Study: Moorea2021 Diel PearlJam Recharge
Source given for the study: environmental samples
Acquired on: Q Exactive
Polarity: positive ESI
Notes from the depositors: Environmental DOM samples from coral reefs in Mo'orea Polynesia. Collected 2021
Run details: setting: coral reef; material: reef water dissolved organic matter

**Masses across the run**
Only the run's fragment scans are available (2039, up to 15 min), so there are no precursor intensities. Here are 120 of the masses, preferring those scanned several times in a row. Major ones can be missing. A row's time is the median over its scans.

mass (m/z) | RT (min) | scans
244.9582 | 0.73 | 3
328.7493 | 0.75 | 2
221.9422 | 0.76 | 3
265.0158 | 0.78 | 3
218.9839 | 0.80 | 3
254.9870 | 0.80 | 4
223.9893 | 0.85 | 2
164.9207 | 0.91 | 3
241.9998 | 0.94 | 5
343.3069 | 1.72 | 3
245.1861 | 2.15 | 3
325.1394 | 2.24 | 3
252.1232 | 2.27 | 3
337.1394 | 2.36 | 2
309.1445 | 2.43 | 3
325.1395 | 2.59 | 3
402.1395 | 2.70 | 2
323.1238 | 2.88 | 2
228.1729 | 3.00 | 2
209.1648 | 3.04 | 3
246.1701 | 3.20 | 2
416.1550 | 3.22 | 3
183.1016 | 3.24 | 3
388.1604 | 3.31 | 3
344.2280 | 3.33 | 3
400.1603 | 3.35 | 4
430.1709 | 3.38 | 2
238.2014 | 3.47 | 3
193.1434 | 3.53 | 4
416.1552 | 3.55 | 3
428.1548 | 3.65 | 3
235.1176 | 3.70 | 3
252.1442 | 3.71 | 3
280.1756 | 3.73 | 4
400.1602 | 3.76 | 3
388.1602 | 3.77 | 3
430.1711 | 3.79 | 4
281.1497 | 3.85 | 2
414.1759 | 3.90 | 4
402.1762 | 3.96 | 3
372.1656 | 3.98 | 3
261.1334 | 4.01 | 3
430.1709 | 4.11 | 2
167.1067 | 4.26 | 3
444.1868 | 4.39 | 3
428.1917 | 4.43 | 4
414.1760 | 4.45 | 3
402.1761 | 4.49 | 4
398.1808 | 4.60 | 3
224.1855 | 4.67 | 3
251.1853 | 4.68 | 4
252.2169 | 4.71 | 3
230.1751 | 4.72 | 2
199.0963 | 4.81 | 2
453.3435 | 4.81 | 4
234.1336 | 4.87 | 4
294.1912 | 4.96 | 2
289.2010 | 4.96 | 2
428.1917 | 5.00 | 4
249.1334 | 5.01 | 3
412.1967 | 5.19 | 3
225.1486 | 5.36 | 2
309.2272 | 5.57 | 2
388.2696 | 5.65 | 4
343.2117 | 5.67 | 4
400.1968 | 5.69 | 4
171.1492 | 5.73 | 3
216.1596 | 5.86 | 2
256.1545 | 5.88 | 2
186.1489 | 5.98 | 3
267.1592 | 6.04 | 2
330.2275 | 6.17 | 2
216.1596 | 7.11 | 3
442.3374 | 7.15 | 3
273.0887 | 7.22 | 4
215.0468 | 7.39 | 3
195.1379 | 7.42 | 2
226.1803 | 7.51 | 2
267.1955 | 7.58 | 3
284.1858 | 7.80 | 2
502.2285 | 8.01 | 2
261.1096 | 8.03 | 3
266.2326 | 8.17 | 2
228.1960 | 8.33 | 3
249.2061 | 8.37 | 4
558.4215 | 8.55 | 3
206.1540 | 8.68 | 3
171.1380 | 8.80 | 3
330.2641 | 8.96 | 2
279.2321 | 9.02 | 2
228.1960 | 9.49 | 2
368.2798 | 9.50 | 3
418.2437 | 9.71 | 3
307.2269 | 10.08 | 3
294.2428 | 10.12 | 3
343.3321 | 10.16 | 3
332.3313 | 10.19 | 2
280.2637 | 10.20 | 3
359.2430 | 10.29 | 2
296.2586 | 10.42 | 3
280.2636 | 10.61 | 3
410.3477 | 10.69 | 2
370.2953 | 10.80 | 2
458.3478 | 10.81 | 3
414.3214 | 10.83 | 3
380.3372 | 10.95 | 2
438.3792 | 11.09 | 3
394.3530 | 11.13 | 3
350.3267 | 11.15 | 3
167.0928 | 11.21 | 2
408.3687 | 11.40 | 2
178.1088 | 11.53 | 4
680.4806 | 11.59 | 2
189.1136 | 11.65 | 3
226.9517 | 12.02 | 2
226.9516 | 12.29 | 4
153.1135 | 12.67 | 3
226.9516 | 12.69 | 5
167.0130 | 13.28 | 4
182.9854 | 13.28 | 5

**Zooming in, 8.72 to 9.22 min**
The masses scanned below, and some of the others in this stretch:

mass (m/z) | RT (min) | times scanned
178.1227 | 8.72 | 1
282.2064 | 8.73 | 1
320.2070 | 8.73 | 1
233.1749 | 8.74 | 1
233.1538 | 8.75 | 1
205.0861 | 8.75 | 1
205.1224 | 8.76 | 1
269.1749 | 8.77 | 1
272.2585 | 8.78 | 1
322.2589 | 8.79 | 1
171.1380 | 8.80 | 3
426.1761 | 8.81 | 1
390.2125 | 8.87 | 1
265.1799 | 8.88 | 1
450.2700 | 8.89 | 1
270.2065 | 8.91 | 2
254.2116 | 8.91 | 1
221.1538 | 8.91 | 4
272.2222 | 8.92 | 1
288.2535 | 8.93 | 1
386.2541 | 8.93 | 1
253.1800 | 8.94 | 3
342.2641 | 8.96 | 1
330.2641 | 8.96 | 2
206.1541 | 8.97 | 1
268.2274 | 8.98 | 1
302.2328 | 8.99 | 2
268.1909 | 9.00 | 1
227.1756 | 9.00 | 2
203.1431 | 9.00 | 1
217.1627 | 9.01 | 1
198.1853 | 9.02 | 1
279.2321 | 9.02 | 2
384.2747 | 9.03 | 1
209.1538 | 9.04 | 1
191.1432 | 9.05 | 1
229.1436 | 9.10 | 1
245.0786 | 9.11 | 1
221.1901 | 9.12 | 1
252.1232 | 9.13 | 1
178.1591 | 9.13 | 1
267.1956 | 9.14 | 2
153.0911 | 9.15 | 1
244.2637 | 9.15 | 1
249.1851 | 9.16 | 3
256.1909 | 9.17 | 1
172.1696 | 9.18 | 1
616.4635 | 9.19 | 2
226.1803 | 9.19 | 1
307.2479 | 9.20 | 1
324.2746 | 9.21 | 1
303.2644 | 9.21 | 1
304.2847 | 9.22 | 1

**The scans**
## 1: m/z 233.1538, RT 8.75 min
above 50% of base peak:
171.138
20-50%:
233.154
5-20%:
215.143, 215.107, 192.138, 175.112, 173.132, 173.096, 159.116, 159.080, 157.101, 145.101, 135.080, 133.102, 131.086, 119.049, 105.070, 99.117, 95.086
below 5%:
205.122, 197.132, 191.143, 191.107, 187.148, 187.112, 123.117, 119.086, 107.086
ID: The ion is C15H21O2+.

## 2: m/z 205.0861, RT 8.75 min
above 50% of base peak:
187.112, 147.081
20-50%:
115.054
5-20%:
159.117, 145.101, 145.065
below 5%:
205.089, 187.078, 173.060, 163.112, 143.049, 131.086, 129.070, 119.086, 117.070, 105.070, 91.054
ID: The ion is C12H13O3+.
Annotated peaks:
  115.054 C9H7+
  131.086 C10H11+
  143.049 C10H7O+
  145.065 C10H9O+
  147.081 C10H11O+

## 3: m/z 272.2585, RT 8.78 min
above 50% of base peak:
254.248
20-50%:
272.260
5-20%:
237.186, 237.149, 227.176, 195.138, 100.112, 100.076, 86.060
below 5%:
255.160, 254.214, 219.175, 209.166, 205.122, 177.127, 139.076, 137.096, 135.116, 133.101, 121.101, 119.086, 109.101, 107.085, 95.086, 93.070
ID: C16H34NO2+; most likely C16H33NO2 as [M+H]+. No structure assigned.
Annotated peaks:
  86.060 C4H8NO+
  100.076 C5H10NO+
  100.112 C6H14N+
  109.101 C8H13+
  254.248 C16H32NO+
  272.260 C16H34NO2+ (precursor)

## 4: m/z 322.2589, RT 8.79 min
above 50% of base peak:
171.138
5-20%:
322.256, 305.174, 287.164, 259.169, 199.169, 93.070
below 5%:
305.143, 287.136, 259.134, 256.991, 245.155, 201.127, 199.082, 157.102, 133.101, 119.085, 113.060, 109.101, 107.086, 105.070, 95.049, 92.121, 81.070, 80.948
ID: Tentatively 2-[2-(2-ethoxyethoxy)ethoxy]ethyl octanoate, CCCCCCCC(=O)OCCOCCOCCOCC (C16H32O5, [M+NH4]+). Likely class: Fatty Acyls.
Structure candidates for C16H32O5 [M+NH4]+, most likely first:
  0.58 2-[2-(2-ethoxyethoxy)ethoxy]ethyl octanoate, CCCCCCCC(=O)OCCOCCOCCOCC
  0.07 2-[2-(2-ethoxyethoxy)ethoxy]ethyl 2-ethylhexanoate, CCCCC(CC)C(=O)OCCOCCOCCOCC
  0.04 2-[2-(2-hydroxyethoxy)ethoxy]ethyl decanoate, CCCCCCCCCC(=O)OCCOCCOCCO
  0.31 something else
Annotated peaks:
  93.070 C7H9+
  133.101 C10H13+
  171.138 C10H19O2+
  322.256 C16H36NO5+ (precursor)

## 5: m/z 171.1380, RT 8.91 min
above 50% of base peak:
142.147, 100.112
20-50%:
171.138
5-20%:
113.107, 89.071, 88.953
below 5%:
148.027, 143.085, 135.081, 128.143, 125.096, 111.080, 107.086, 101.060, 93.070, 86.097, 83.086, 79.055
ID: C10H19O2+; most likely C10H18O2 as [M+H]+. No structure assigned. Much of the strong signal is not assigned to this ion.

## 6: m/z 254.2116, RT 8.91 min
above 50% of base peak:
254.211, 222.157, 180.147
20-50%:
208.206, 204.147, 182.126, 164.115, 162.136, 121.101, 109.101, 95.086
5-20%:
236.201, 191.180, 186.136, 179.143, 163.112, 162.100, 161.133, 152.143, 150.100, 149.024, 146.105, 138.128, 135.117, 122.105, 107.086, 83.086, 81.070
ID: Best ion formula, uncertain: C15H28NO2+.

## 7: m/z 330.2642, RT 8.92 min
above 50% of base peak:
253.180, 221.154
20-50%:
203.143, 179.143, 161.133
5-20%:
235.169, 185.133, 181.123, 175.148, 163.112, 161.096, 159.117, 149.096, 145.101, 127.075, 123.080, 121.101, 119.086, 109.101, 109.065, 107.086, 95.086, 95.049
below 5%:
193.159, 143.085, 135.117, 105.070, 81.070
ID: Best ion formula, uncertain: C18H36NO4+.
Annotated peaks:
  81.070 C6H9+
  95.049 C6H7O+
  95.086 C7H11+
  105.070 C8H9+
  107.086 C8H11+
  109.065 C7H9O+
  109.101 C8H13+
  119.086 C9H11+
  121.101 C9H13+
  123.080 C8H11O+
  127.075 C7H11O2+
  135.117 C10H15+
  143.085 C11H11+
  145.101 C11H13+
  149.096 C10H13O+
  159.117 C12H15+
  161.096 C11H13O+
  161.133 C12H17+
  163.112 C11H15O+
  175.148 C13H19+
  179.143 C12H19O+
  181.123 C11H17O2+
  235.169 C15H23O2+
  253.180 C15H25O3+

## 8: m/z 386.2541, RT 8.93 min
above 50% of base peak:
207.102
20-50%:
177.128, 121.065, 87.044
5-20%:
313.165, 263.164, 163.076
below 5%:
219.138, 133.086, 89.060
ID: [M+NH4]+ of C20H32O6, probably Cc1cc(CCC(=O)OCCOCCOCCO)cc(C(C)(C)C)c1O. Likely class: Benzene and substituted derivatives.
Structure candidates for C20H32O6 [M+NH4]+, most likely first:
  0.80 Cc1cc(CCC(=O)OCCOCCOCCO)cc(C(C)(C)C)c1O
  0.20 something else
Annotated peaks:
  87.044 C4H7O2+
  121.065 C8H9O+
  163.076 C10H11O2+
  177.128 C12H17O+
  207.102 C12H15O3+
  313.165 C16H25O6+

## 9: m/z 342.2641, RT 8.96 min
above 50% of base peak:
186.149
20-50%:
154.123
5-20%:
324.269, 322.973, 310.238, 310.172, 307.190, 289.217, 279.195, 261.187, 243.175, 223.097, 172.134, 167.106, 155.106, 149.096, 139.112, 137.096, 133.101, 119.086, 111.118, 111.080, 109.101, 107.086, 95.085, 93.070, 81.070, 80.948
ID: Best ion formula, uncertain: C19H36NO4+.
Annotated peaks:
  81.070 C6H9+
  93.070 C7H9+
  95.085 C7H11+
  107.086 C8H11+
  109.101 C8H13+
  111.080 C7H11O+
  111.118 C8H15+
  119.086 C9H11+
  133.101 C10H13+
  137.096 C9H13O+
  139.112 C9H15O+
  149.096 C10H13O+
  154.123 C9H16NO+
  155.106 C9H15O2+
  167.106 C10H15O2+
  172.134 C9H18NO2+
  186.149 C10H20NO2+
  243.175 C17H23O+
  279.195 C17H27O3+
  289.217 C19H29O2+
  310.238 C18H32NO3+

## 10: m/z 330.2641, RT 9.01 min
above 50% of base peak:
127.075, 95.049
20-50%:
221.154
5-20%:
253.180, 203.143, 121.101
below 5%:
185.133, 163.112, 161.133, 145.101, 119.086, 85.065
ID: C18H36NO4+; most likely C18H32O4 as [M+NH4]+. No structure assigned.
Annotated peaks:
  95.049 C6H7O+
  121.101 C9H13+
  127.075 C7H11O2+
  161.133 C12H17+
  253.180 C15H25O3+

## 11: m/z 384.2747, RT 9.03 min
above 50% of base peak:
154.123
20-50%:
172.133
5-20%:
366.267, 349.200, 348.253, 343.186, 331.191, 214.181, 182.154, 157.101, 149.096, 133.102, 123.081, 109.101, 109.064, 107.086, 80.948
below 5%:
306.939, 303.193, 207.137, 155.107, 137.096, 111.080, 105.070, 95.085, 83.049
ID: C21H38NO5+; most likely C21H37NO5 as [M+H]+. No structure assigned.
Structure candidates for C21H37NO5 [M+H]+, most likely first:
  0.19 O=C(O)CCCCCCCCCCC(=O)NCC1(CC(=O)O)CCCCC1 (in silico)
  0.81 something else
Annotated peaks:
  83.049 C5H7O+
  107.086 C8H11+
  109.064 C7H9O+
  109.101 C8H13+
  123.081 C8H11O+
  133.102 C10H13+
  149.096 C10H13O+
  154.123 C9H16NO+
  157.101 C12H13+
  172.133 C9H18NO2+
  182.154 C11H20NO+
  214.181 C12H24NO2+
  348.253 C21H34NO3+

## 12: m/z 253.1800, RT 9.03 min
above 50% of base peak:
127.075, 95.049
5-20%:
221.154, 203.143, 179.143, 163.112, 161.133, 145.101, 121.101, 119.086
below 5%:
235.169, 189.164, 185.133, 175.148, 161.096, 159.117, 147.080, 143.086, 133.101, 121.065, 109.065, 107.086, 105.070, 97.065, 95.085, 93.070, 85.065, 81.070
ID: The ion is C15H25O3+.
Annotated peaks:
  85.065 C5H9O+
  95.049 C6H7O+
  119.086 C9H11+
  121.101 C9H13+
  127.075 C7H11O2+
  161.133 C12H17+
  163.112 C11H15O+
  179.143 C12H19O+
  185.133 C14H17+
  203.143 C14H19O+
  221.154 C14H21O2+

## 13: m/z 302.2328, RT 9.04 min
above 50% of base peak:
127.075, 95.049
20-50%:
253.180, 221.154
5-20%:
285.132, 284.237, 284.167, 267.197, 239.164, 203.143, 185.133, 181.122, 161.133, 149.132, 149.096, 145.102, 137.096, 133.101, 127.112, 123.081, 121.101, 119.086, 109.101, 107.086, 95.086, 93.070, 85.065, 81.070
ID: C16H32NO4+; most likely C16H28O4 as [M+NH4]+. No structure assigned.
Annotated peaks:
  81.070 C6H9+
  85.065 C5H9O+
  93.070 C7H9+
  95.049 C6H7O+
  95.086 C7H11+
  107.086 C8H11+
  109.101 C8H13+
  119.086 C9H11+
  121.101 C9H13+
  123.081 C8H11O+
  127.075 C7H11O2+
  127.112 C8H15O+
  133.101 C10H13+
  137.096 C9H13O+
  145.102 C11H13+
  149.096 C10H13O+
  149.132 C11H17+
  161.133 C12H17+
  185.133 C14H17+
  203.143 C14H19O+
  221.154 C14H21O2+
  239.164 C14H23O3+
  253.180 C15H25O3+

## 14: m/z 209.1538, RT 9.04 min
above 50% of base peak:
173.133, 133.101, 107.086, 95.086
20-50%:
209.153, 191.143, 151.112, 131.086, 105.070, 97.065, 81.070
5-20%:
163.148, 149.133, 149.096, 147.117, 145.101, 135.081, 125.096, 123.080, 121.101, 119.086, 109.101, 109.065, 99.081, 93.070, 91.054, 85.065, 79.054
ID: The ion is C13H21O2+.
Annotated peaks:
  79.054 C6H7+
  81.070 C6H9+
  85.065 C5H9O+
  91.054 C7H7+
  93.070 C7H9+
  95.086 C7H11+
  97.065 C6H9O+
  99.081 C6H11O+
  105.070 C8H9+
  107.086 C8H11+
  109.065 C7H9O+
  109.101 C8H13+
  119.086 C9H11+
  121.101 C9H13+
  123.080 C8H11O+
  125.096 C8H13O+
  131.086 C10H11+
  133.101 C10H13+
  135.081 C9H11O+
  145.101 C11H13+
  147.117 C11H15+
  149.096 C10H13O+
  149.133 C11H17+
  151.112 C10H15O+
  163.148 C12H19+
  173.133 C13H17+
  191.143 C13H19O+
  209.153 C13H21O2+ (precursor)

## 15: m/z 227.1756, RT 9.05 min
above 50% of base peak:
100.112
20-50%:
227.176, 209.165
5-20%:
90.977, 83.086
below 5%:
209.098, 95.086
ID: The ion is C12H23N2O2+.
Annotated peaks:
  83.086 C6H11+
  100.112 C6H14N+
  209.165 C12H21N2O+
  227.176 C12H23N2O2+ (precursor)

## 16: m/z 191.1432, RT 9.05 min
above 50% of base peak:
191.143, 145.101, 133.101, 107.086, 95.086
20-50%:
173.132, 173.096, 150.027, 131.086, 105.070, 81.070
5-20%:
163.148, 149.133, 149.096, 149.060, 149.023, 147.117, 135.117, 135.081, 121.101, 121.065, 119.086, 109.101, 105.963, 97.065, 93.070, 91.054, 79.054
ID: The ion is C13H19O+.
Annotated peaks:
  79.054 C6H7+
  81.070 C6H9+
  91.054 C7H7+
  93.070 C7H9+
  95.086 C7H11+
  97.065 C6H9O+
  105.070 C8H9+
  107.086 C8H11+
  109.101 C8H13+
  119.086 C9H11+
  121.065 C8H9O+
  121.101 C9H13+
  131.086 C10H11+
  133.101 C10H13+
  135.081 C9H11O+
  135.117 C10H15+
  145.101 C11H13+
  147.117 C11H15+
  149.096 C10H13O+
  149.133 C11H17+
  163.148 C12H19+
  173.132 C13H17+
  191.143 C13H19O+ (precursor)

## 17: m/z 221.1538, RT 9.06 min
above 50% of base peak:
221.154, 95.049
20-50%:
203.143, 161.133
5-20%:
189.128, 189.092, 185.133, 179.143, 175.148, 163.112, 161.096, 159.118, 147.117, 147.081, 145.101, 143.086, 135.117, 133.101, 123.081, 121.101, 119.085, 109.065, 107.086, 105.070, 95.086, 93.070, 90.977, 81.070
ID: The ion is C14H21O2+.
Annotated peaks:
  81.070 C6H9+
  93.070 C7H9+
  95.049 C6H7O+
  95.086 C7H11+
  105.070 C8H9+
  107.086 C8H11+
  109.065 C7H9O+
  119.085 C9H11+
  121.101 C9H13+
  123.081 C8H11O+
  133.101 C10H13+
  135.117 C10H15+
  143.086 C11H11+
  145.101 C11H13+
  147.081 C10H11O+
  147.117 C11H15+
  159.118 C12H15+
  161.096 C11H13O+
  161.133 C12H17+
  163.112 C11H15O+
  175.148 C13H19+
  179.143 C12H19O+
  185.133 C14H17+
  189.128 C13H17O+
  203.143 C14H19O+
  221.154 C14H21O2+ (precursor)

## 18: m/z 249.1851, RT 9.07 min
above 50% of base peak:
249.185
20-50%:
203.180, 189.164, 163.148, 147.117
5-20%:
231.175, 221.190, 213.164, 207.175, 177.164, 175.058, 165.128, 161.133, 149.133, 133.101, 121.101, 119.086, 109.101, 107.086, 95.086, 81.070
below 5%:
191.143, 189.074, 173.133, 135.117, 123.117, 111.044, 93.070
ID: The ion is C16H25O2+.
Annotated peaks:
  81.070 C6H9+
  93.070 C7H9+
  95.086 C7H11+
  107.086 C8H11+
  109.101 C8H13+
  111.044 C6H7O2+
  119.086 C9H11+
  121.101 C9H13+
  123.117 C9H15+
  133.101 C10H13+
  135.117 C10H15+
  147.117 C11H15+
  149.133 C11H17+
  161.133 C12H17+
  163.148 C12H19+
  165.128 C11H17O+
  173.133 C13H17+
  177.164 C13H21+
  189.164 C14H21+
  191.143 C13H19O+
  203.180 C15H23+
  207.175 C14H23O+
  213.164 C16H21+
  221.190 C15H25O+
  231.175 C16H23O+
  249.185 C16H25O2+ (precursor)

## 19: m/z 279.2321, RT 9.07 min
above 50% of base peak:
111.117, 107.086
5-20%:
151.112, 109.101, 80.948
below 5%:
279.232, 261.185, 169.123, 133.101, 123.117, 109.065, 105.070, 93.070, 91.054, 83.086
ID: The ion is C18H31O2+.
Annotated peaks:
  107.086 C8H11+
  109.101 C8H13+
  111.117 C8H15+
  151.112 C10H15O+
  169.123 C10H17O2+
  279.232 C18H31O2+ (precursor)

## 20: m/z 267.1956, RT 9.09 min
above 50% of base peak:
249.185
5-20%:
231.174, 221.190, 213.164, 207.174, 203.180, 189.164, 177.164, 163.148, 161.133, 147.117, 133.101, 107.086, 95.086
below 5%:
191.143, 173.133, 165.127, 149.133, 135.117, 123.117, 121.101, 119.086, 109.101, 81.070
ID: C16H27O3+; most likely C16H26O3 as [M+H]+. No structure assigned.
Annotated peaks:
  95.086 C7H11+
  107.086 C8H11+
  121.101 C9H13+
  133.101 C10H13+
  147.117 C11H15+
  161.133 C12H17+
  163.148 C12H19+
  165.127 C11H17O+
  177.164 C13H21+
  189.164 C14H21+
  203.180 C15H23+
  207.174 C14H23O+
  213.164 C16H21+
  221.190 C15H25O+
  231.174 C16H23O+
  249.185 C16H25O2+

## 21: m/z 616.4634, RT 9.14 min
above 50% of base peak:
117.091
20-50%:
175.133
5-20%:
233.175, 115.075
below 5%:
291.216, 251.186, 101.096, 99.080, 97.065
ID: [M+NH4]+ of C30H62O11: PPG (10), CC(O)COC(C)COC(C)COC(C)COC(C)COC(C)COC(C)COC(C)COC(C)COC(C)CO, or an isomer much like it. Likely class: Organooxygen compounds.
Structure candidates for C30H62O11 [M+NH4]+, most likely first:
  0.48 PPG (10), CC(O)COC(C)COC(C)COC(C)COC(C)COC(C)COC(C)COC(C)COC(C)COC(C)CO
  0.10 CC(O)COC(C)COC(C)COC(C)COC(C)COCC(C)OCC(C)OCC(C)OCC(C)OCC(C)O
  0.42 something else
Annotated peaks:
  115.075 C6H11O2+
  117.091 C6H13O2+
  175.133 C9H19O3+
  233.175 C12H25O4+
  291.216 C15H31O5+

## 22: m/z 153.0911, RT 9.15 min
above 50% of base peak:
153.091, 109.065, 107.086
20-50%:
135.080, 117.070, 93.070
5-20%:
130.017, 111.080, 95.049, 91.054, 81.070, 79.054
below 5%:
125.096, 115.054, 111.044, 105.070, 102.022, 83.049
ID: The ion is C9H13O2+.
Annotated peaks:
  79.054 C6H7+
  81.070 C6H9+
  91.054 C7H7+
  93.070 C7H9+
  95.049 C6H7O+
  105.070 C8H9+
  107.086 C8H11+
  109.065 C7H9O+
  111.080 C7H11O+
  117.070 C9H9+
  125.096 C8H13O+
  135.080 C9H11O+
  153.091 C9H13O2+ (precursor)

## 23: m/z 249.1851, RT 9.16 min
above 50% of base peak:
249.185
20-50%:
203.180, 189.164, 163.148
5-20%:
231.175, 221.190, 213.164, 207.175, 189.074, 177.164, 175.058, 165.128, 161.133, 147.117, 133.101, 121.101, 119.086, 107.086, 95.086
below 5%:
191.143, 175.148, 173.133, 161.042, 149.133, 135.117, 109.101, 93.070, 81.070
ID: The ion is C16H25O2+.
Annotated peaks:
  81.070 C6H9+
  93.070 C7H9+
  95.086 C7H11+
  107.086 C8H11+
  109.101 C8H13+
  119.086 C9H11+
  121.101 C9H13+
  133.101 C10H13+
  135.117 C10H15+
  147.117 C11H15+
  149.133 C11H17+
  161.133 C12H17+
  163.148 C12H19+
  165.128 C11H17O+
  173.133 C13H17+
  175.148 C13H19+
  177.164 C13H21+
  189.164 C14H21+
  191.143 C13H19O+
  203.180 C15H23+
  207.175 C14H23O+
  213.164 C16H21+
  221.190 C15H25O+
  231.175 C16H23O+
  249.185 C16H25O2+ (precursor)

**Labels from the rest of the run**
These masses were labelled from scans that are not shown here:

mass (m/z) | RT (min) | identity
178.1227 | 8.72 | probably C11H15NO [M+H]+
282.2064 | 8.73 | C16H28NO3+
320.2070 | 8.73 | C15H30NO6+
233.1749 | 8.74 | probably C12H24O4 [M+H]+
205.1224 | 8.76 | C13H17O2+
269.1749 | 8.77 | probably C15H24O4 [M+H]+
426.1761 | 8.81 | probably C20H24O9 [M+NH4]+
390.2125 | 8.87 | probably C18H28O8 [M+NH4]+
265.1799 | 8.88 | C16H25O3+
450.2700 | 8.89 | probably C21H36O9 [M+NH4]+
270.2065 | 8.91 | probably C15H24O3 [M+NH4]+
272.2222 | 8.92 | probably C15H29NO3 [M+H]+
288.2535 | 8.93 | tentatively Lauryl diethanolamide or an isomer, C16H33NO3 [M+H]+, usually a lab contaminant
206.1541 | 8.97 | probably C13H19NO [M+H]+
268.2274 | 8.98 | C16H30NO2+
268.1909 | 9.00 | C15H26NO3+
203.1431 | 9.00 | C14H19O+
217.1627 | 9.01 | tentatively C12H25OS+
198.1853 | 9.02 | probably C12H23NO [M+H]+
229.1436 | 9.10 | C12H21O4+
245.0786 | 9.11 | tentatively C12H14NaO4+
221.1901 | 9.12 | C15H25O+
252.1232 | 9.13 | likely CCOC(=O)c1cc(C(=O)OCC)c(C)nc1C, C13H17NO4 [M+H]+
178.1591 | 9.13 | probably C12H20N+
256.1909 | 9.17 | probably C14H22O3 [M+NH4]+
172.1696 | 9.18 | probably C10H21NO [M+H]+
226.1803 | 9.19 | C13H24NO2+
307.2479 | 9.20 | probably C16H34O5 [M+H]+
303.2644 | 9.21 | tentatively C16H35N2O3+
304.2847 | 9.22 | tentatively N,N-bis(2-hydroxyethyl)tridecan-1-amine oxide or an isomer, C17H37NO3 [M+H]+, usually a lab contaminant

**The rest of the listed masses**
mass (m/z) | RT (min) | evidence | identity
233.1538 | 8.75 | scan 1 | probably C15H21O2+
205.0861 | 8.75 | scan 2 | C12H13O3+
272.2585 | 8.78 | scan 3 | probably C16H33NO2 [M+H]+
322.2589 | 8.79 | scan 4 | tentatively 2-[2-(2-ethoxyethoxy)ethoxy]ethyl octanoate, C16H32O5 [M+NH4]+, usually a lab contaminant
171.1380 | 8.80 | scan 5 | probably C10H18O2 [M+H]+ (the spectrum may be mixed)
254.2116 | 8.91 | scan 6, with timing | probably [M+H-H2O]+ of the molecule that gives 272.2222 (C15H29NO3)
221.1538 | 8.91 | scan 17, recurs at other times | C14H21O2+ (perhaps background, or a peak's tail)
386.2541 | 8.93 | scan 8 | likely Cc1cc(CCC(=O)OCCOCCOCCO)cc(C(C)(C)C)c1O, C20H32O6 [M+NH4]+, usually a lab contaminant
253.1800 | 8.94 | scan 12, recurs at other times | C15H25O3+ (perhaps background, or a peak's tail)
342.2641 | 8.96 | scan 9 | tentatively C19H36NO4+
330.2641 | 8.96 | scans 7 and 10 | probably C18H32O4 [M+NH4]+
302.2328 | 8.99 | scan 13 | probably C16H28O4 [M+NH4]+
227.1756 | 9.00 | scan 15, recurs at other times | C12H23N2O2+ (perhaps background, or a peak's tail)
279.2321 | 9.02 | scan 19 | C18H31O2+
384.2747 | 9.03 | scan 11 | probably C21H37NO5 [M+H]+
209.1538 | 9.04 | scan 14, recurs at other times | C13H21O2+ (perhaps background, or a peak's tail)
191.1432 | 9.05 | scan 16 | C13H19O+
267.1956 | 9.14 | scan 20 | probably C16H26O3 [M+H]+
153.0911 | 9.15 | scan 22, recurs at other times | C9H13O2+ (perhaps background, or a peak's tail)
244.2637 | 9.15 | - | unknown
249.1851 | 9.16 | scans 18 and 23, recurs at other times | C16H25O2+ (perhaps background, or a peak's tail)
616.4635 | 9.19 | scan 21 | PPG (10) or an isomer, C30H62O11 [M+NH4]+, usually a lab contaminant
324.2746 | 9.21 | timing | probably [M+NH4]+ of the molecule that gives 307.2479 (C16H34O5)

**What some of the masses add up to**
- At 8.92 min, 2 masses probably come from one molecule, C15H29NO3: 272.2222 [M+H]+ and 254.2116 [M+H-H2O]+.
- At 9.20 min, 2 masses probably come from one molecule, C16H34O5: 307.2479 [M+H]+ and 324.2746 [M+NH4]+.